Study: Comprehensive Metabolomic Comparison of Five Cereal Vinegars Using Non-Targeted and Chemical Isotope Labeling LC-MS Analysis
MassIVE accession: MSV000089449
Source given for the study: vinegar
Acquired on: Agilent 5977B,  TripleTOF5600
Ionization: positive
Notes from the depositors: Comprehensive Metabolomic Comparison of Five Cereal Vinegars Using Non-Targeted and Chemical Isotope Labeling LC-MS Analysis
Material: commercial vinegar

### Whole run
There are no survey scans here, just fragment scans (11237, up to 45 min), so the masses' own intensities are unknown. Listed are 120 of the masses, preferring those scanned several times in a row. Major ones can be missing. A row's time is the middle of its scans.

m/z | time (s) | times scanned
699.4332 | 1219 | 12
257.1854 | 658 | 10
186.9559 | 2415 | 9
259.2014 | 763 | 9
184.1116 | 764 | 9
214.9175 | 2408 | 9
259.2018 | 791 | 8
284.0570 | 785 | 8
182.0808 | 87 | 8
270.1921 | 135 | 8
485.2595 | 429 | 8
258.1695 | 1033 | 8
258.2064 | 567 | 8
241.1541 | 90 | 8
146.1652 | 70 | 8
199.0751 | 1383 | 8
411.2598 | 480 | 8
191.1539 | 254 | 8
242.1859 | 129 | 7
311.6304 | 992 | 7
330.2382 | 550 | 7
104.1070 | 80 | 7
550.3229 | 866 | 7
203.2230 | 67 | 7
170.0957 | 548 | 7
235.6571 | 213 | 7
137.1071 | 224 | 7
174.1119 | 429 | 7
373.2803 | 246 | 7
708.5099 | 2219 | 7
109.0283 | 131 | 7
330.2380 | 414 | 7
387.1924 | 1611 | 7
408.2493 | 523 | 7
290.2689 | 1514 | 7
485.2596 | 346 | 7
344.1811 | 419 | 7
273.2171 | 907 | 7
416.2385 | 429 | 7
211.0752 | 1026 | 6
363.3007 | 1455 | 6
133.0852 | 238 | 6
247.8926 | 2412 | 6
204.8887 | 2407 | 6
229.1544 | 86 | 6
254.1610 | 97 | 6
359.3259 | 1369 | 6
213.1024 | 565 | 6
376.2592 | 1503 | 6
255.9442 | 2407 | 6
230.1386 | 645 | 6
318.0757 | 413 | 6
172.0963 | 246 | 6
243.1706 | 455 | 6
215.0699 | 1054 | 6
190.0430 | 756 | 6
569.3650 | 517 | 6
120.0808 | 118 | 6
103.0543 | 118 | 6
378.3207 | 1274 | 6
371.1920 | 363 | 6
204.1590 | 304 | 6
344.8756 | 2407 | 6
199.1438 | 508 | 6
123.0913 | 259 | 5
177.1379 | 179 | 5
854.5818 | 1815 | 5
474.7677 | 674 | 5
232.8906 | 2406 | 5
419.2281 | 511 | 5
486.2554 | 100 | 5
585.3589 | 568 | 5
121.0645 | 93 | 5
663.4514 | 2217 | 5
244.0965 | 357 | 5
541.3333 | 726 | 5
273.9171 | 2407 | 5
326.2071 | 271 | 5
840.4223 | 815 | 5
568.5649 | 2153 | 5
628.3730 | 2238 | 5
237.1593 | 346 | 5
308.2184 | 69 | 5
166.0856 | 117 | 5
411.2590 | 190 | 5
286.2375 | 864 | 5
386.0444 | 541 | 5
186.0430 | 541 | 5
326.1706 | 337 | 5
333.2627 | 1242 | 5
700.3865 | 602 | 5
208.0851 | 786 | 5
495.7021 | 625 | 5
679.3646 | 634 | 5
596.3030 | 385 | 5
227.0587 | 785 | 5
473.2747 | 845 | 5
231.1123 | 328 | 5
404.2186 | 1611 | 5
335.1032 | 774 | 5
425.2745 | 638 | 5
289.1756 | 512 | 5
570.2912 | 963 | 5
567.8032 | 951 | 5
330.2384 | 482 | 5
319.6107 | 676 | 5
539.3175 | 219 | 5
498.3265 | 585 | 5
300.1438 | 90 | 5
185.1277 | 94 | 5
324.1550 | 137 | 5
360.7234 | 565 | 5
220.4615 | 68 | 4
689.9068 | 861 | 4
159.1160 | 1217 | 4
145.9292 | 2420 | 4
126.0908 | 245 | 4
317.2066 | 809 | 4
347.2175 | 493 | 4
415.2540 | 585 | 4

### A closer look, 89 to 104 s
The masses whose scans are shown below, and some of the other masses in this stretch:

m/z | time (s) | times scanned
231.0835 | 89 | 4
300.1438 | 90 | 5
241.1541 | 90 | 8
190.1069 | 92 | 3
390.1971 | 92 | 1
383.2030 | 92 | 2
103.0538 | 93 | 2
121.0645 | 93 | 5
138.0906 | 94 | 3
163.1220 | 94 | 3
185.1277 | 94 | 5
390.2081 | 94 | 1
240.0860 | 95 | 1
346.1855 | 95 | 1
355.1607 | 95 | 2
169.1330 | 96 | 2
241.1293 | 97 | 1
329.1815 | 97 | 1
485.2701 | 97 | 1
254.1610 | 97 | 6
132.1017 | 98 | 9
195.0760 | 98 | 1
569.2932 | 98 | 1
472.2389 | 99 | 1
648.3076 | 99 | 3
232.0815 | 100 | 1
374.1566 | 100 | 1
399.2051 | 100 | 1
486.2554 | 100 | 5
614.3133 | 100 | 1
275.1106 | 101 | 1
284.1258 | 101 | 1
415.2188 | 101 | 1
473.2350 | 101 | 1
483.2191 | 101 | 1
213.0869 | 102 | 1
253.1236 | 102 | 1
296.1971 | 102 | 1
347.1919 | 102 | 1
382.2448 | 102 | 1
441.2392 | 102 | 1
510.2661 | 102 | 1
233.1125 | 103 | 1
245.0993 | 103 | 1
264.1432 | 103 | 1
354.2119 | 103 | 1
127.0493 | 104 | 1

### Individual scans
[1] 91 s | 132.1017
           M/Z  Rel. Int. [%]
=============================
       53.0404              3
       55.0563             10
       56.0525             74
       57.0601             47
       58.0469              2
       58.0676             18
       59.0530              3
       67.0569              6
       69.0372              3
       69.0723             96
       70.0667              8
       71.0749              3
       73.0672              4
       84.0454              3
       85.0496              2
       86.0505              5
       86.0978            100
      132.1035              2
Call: Best ion formula, uncertain: C6H14NO2+. May be an in-source fragment. Much of the strong signal is not assigned to this ion.

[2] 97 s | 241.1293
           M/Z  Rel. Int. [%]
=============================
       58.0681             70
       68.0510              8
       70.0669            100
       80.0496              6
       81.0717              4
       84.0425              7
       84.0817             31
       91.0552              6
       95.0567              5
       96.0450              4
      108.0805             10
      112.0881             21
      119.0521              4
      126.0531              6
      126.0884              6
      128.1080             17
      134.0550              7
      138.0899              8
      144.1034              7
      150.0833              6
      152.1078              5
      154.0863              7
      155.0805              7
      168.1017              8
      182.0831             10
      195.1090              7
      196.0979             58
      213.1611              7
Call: Losses from the precursor: C5H7NO3 to 112.0881. Fragments with one fitting formula: 128.1080 C7H14NO+, 108.0805 C7H10N+, 84.0817 C5H10N+, 80.0496 C5H6N+. Commonly read as 84.0817 (lysine or pipecolate immonium), though other structures fit. No formula scored well. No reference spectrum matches.

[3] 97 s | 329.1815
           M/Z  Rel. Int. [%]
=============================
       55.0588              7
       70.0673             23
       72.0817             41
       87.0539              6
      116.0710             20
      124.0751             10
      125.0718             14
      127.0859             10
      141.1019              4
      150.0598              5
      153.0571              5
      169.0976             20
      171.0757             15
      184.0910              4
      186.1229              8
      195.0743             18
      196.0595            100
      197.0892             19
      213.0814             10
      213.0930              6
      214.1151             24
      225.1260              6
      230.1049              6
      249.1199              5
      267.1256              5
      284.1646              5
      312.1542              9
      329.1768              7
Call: [M+H]+ of C14H24N4O5; a weak lead is Val-Asn-Pro, CC(C)C(N)C(=O)NC(CC(N)=O)C(=O)N1CCCC1C(=O)O or something close to it. Estimated probability 0.51.
Peaks:
  72.0817 C4H10N+
  116.0710 C5H10NO2+
  124.0751 C7H10NO+
  125.0718 C6H9N2O+
  127.0859 C6H11N2O+
  141.1019 C7H13N2O+
  169.0976 C8H13N2O2+
  171.0757 C7H11N2O3+
  186.1229 C8H16N3O2+
  197.0892 C4H13N4O5+
  249.1199 C8H17N4O5+ (loss of C6H8)
  312.1542 C14H22N3O5+ (loss of NH3)
Candidates for C14H24N4O5 [M+H]+, with the chance of each:
  Val-Asn-Pro, CC(C)C(N)C(=O)NC(CC(N)=O)C(=O)N1CCCC1C(=O)O, p=0.29
  other, p=0.71

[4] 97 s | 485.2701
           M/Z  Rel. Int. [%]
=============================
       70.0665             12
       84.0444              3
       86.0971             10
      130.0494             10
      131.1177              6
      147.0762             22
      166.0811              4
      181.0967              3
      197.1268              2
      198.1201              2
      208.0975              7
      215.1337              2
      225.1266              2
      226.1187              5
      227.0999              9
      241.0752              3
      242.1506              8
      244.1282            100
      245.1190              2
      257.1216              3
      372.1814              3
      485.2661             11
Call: Ion formula C21H37N6O7+; adduct and structure open. Estimated probability 1.00. Class: Polypeptides.
Peaks:
  86.0971 C5H12N+
  130.0494 C5H8NO3+
  131.1177 C6H15N2O+
  147.0762 C5H11N2O3+
  208.0975 C11H14NO3+
  226.1187 C10H16N3O3+
  227.0999 C5H15N4O6+
  242.1506 C11H20N3O3+

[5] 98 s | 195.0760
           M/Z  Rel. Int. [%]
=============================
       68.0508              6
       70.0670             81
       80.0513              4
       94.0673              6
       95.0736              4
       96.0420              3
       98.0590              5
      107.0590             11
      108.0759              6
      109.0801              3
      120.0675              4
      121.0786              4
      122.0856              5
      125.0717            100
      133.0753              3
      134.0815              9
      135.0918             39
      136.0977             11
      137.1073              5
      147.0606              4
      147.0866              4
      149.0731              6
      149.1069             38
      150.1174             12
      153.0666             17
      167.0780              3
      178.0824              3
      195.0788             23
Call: Ion formula C9H11N2O3+; adduct and structure open. This ion alone may not settle the call. Estimated probability 0.98.
Peaks:
  125.0717 C6H9N2O+ (loss of C3H2O2)
  153.0666 C7H9N2O2+ (loss of C2H2O)
  195.0788 C9H11N2O3+ precursor

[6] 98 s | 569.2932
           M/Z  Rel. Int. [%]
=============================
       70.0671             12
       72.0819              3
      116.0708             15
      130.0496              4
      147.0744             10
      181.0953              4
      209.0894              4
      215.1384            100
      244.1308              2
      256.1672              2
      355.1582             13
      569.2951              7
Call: Ion C25H41N6O9+, likely [M+H]+ of C25H40N6O9; structure open. Estimated probability 0.97.
Peaks:
  116.0708 C5H10NO2+
  215.1384 C10H19N2O3+
  355.1582 C10H23N6O8+
  569.2951 C25H41N6O9+ precursor

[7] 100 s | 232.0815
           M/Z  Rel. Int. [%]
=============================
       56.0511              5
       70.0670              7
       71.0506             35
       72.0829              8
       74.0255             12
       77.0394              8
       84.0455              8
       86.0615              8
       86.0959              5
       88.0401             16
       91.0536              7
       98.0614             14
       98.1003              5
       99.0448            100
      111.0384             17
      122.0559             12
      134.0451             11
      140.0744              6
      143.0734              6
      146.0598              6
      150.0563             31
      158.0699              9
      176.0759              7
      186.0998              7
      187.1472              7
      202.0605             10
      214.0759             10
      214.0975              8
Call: Fragments with one fitting formula: 99.0448 C5H7O2+, 88.0401 C3H6NO2+, 84.0455 C4H6NO+, 77.0394 C6H5+. No formula scored well. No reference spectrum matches.

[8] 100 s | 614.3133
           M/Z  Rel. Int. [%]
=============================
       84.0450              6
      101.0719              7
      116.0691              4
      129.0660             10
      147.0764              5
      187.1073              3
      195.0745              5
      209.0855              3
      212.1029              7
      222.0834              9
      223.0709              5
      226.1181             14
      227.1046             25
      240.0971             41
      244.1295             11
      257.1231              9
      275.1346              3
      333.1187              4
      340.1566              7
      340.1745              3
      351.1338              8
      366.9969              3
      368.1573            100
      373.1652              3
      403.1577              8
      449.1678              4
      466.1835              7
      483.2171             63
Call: Fragments with one fitting formula: 147.0764 C5H11N2O3+, 129.0660 C5H9N2O2+, 101.0719 C4H9N2O+, 84.0450 C4H6NO+. No formula scored well. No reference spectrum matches.

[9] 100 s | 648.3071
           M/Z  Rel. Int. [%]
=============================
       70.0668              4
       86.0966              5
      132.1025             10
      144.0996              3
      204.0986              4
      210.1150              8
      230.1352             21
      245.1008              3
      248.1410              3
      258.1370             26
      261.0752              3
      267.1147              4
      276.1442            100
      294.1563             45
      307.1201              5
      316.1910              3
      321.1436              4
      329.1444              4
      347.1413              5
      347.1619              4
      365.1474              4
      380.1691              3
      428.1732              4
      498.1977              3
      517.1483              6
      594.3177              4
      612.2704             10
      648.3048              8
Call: Fragments with one fitting formula: 132.1025 C6H14NO2+, 86.0966 C5H12N+. No formula scored well. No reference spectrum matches.

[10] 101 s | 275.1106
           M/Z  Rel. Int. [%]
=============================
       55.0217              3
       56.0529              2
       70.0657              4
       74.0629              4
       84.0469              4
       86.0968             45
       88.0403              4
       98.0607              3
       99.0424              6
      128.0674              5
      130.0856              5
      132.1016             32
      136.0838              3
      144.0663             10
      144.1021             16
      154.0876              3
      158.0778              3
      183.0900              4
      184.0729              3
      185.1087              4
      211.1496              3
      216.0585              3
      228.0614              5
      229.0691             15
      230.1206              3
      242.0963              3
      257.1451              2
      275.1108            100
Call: Losses from the precursor: C2H6O to 229.0691. Fragments with one fitting formula: 144.0663 C6H10NO3+, 98.0607 C5H8NO+, 88.0403 C3H6NO2+, 86.0968 C5H12N+, 70.0657 C4H8N+. No formula scored well. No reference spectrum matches.

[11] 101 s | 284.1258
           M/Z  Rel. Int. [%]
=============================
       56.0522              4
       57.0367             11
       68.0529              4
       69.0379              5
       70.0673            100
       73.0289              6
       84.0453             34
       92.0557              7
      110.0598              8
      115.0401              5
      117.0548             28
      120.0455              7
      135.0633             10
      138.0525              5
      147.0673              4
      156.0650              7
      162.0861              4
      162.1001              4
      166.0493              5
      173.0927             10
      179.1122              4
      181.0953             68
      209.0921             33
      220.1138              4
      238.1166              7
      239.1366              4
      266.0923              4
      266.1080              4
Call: Fragments with one fitting formula: 117.0548 C5H9O3+, 84.0453 C4H6NO+, 73.0289 C3H5O2+. Commonly read as 84.0453 (glutamate or glutamine fragment), though other structures fit. No formula scored well. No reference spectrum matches.

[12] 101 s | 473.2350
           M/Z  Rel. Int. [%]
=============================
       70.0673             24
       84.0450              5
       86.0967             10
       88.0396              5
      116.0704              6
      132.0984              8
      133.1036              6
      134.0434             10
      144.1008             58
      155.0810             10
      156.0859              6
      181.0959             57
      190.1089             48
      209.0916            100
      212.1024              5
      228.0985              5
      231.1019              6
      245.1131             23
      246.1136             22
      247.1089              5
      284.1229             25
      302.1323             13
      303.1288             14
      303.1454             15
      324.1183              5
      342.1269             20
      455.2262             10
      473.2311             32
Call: Fragments with one fitting formula: 116.0704 C5H10NO2+, 86.0967 C5H12N+, 84.0450 C4H6NO+. No formula scored well. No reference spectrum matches.

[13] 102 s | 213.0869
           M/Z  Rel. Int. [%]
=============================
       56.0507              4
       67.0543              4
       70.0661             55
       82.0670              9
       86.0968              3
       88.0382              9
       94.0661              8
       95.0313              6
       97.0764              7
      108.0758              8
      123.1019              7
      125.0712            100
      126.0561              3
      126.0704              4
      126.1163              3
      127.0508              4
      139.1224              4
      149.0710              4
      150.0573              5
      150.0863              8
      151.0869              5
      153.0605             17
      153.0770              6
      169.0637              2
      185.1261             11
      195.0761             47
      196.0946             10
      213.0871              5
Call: [M+H]+ of C9H12N2O4; a weak lead is O=C(O)CC1NC(=O)C2CCCN2C1=O or something close to it. Estimated probability 0.51.
Peaks:
  70.0661 C4H8N+
  94.0661 C6H8N+
  97.0764 C5H9N2+
  125.0712 C6H9N2O+ (loss of C3H4O3)
  151.0869 C8H11N2O+ (loss of CH2O3)
  195.0761 C9H11N2O3+ (loss of H2O)
  213.0871 C9H13N2O4+ precursor

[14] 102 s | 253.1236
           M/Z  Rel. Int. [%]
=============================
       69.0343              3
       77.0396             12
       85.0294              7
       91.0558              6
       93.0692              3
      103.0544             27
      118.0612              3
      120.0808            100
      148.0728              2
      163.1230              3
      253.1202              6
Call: Fragments with one fitting formula: 103.0544 C8H7+, 77.0396 C6H5+. No formula scored well. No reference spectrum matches.

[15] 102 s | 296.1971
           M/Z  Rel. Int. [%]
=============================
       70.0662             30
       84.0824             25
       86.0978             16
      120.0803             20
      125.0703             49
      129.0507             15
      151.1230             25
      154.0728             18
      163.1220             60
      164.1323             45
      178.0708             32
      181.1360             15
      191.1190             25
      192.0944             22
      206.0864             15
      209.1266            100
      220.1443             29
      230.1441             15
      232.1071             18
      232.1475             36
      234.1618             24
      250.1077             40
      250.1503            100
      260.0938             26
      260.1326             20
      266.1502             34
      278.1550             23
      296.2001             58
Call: Fragments with one fitting formula: 151.1230 C9H15N2+, 120.0803 C8H10N+, 70.0662 C4H8N+. Commonly read as 120.0803 (phenylalanine immonium), 70.0662 (proline immonium), though other structures fit. No formula scored well. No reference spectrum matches.

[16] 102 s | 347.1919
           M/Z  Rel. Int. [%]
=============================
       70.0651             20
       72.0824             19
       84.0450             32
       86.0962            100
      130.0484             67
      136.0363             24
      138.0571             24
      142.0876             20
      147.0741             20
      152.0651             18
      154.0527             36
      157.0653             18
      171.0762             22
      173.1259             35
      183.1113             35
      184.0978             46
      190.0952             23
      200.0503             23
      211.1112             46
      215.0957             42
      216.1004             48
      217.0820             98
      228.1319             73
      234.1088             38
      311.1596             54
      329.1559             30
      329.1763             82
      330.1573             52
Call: Best ion formula, uncertain: C14H27N4O6+. Estimated probability 0.54.
Peaks:
  70.0651 C4H8N+
  84.0450 C4H6NO+
  86.0962 C5H12N+
  142.0876 C7H12NO2+
  154.0527 C10H6N2+•
  157.0653 C11H9O+
  171.0762 C7H11N2O3+
  184.0978 C9H14NO3+
  211.1112 C13H13N3+•
  215.0957 C13H13NO2+•
  217.0820 C8H13N2O5+
  234.1088 C8H16N3O5+
Candidates for C14H26N4O6 [M+H]+, with the chance of each:
  Leu-Gln-Ser, CC(C)CC(N)C(=O)NC(CCC(N)=O)C(=O)NC(CO)C(=O)O, p=0.04
  Ile-Gln-Ser, CCC(C)C(N)C(=O)NC(CCC(N)=O)C(=O)NC(CO)C(=O)O, p=0.04
  Leu-Asn-Thr, CC(C)CC(N)C(=O)NC(CC(N)=O)C(=O)NC(C(=O)O)C(C)O, p=0.04
  other, p=0.88

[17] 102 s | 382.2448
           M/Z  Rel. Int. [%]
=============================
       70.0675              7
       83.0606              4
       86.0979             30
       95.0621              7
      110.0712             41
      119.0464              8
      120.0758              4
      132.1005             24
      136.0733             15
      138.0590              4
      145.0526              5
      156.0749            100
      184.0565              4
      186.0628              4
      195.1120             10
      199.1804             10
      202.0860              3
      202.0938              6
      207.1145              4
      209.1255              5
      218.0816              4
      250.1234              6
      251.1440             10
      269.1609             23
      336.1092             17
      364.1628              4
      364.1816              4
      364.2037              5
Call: Best ion formula, uncertain: C18H32N5O4+.

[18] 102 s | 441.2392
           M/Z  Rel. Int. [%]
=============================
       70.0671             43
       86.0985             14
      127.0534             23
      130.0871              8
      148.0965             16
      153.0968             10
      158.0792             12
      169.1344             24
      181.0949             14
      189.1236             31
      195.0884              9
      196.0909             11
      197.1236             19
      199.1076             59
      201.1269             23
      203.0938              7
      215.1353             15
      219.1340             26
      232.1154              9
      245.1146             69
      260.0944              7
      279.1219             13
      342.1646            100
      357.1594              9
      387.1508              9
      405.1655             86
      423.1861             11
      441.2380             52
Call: Fragments with one fitting formula: 169.1344 C9H17N2O+, 148.0965 C6H14NO3+, 130.0871 C6H12NO2+. No formula scored well. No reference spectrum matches.

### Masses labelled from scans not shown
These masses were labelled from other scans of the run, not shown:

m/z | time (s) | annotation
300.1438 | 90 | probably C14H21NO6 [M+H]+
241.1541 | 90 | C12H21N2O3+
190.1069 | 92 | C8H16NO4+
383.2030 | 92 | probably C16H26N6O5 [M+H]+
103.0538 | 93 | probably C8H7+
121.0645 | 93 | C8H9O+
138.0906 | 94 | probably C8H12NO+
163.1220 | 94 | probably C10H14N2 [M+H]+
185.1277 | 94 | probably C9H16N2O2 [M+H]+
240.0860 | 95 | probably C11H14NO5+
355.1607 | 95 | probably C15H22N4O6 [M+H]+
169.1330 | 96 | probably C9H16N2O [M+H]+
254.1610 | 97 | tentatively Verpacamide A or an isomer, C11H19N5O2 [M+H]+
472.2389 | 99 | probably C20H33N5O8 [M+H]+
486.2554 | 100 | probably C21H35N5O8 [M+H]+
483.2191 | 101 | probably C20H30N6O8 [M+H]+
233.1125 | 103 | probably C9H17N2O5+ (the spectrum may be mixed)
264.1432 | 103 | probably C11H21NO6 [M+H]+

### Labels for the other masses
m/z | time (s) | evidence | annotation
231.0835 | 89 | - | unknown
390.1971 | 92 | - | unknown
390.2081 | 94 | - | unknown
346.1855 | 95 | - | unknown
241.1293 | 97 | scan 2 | unknown
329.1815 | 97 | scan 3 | tentatively Val-Asn-Pro or an isomer, C14H24N4O5 [M+H]+
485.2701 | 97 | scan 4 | C21H37N6O7+
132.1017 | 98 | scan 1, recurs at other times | tentatively C6H14NO2+ (the spectrum may be mixed) (perhaps background, or a peak's tail)
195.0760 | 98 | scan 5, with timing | probably [M+H-H2O]+ of the molecule that gives 213.0869 (tentatively O=C(O)CC1NC(=O)C2CCCN2C1=O or an isomer)
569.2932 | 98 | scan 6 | probably C25H40N6O9 [M+H]+
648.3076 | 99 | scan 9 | unknown
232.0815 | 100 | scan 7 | unknown
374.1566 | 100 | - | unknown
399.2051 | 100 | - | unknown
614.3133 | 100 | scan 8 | unknown
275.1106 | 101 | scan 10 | unknown
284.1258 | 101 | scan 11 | unknown
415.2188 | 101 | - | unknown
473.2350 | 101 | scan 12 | unknown
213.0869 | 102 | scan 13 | tentatively O=C(O)CC1NC(=O)C2CCCN2C1=O or an isomer, C9H12N2O4 [M+H]+
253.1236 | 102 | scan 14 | unknown
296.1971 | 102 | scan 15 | unknown
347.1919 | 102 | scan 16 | tentatively C14H27N4O6+
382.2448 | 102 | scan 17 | tentatively C18H32N5O4+
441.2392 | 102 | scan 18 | unknown
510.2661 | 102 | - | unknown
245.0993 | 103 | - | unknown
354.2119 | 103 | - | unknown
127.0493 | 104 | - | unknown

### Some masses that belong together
- At 102 s, 2 masses probably come from one molecule, tentatively O=C(O)CC1NC(=O)C2CCCN2C1=O or an isomer (C9H12N2O4): 213.0869 [M+H]+ and 195.0760 [M+H-H2O]+.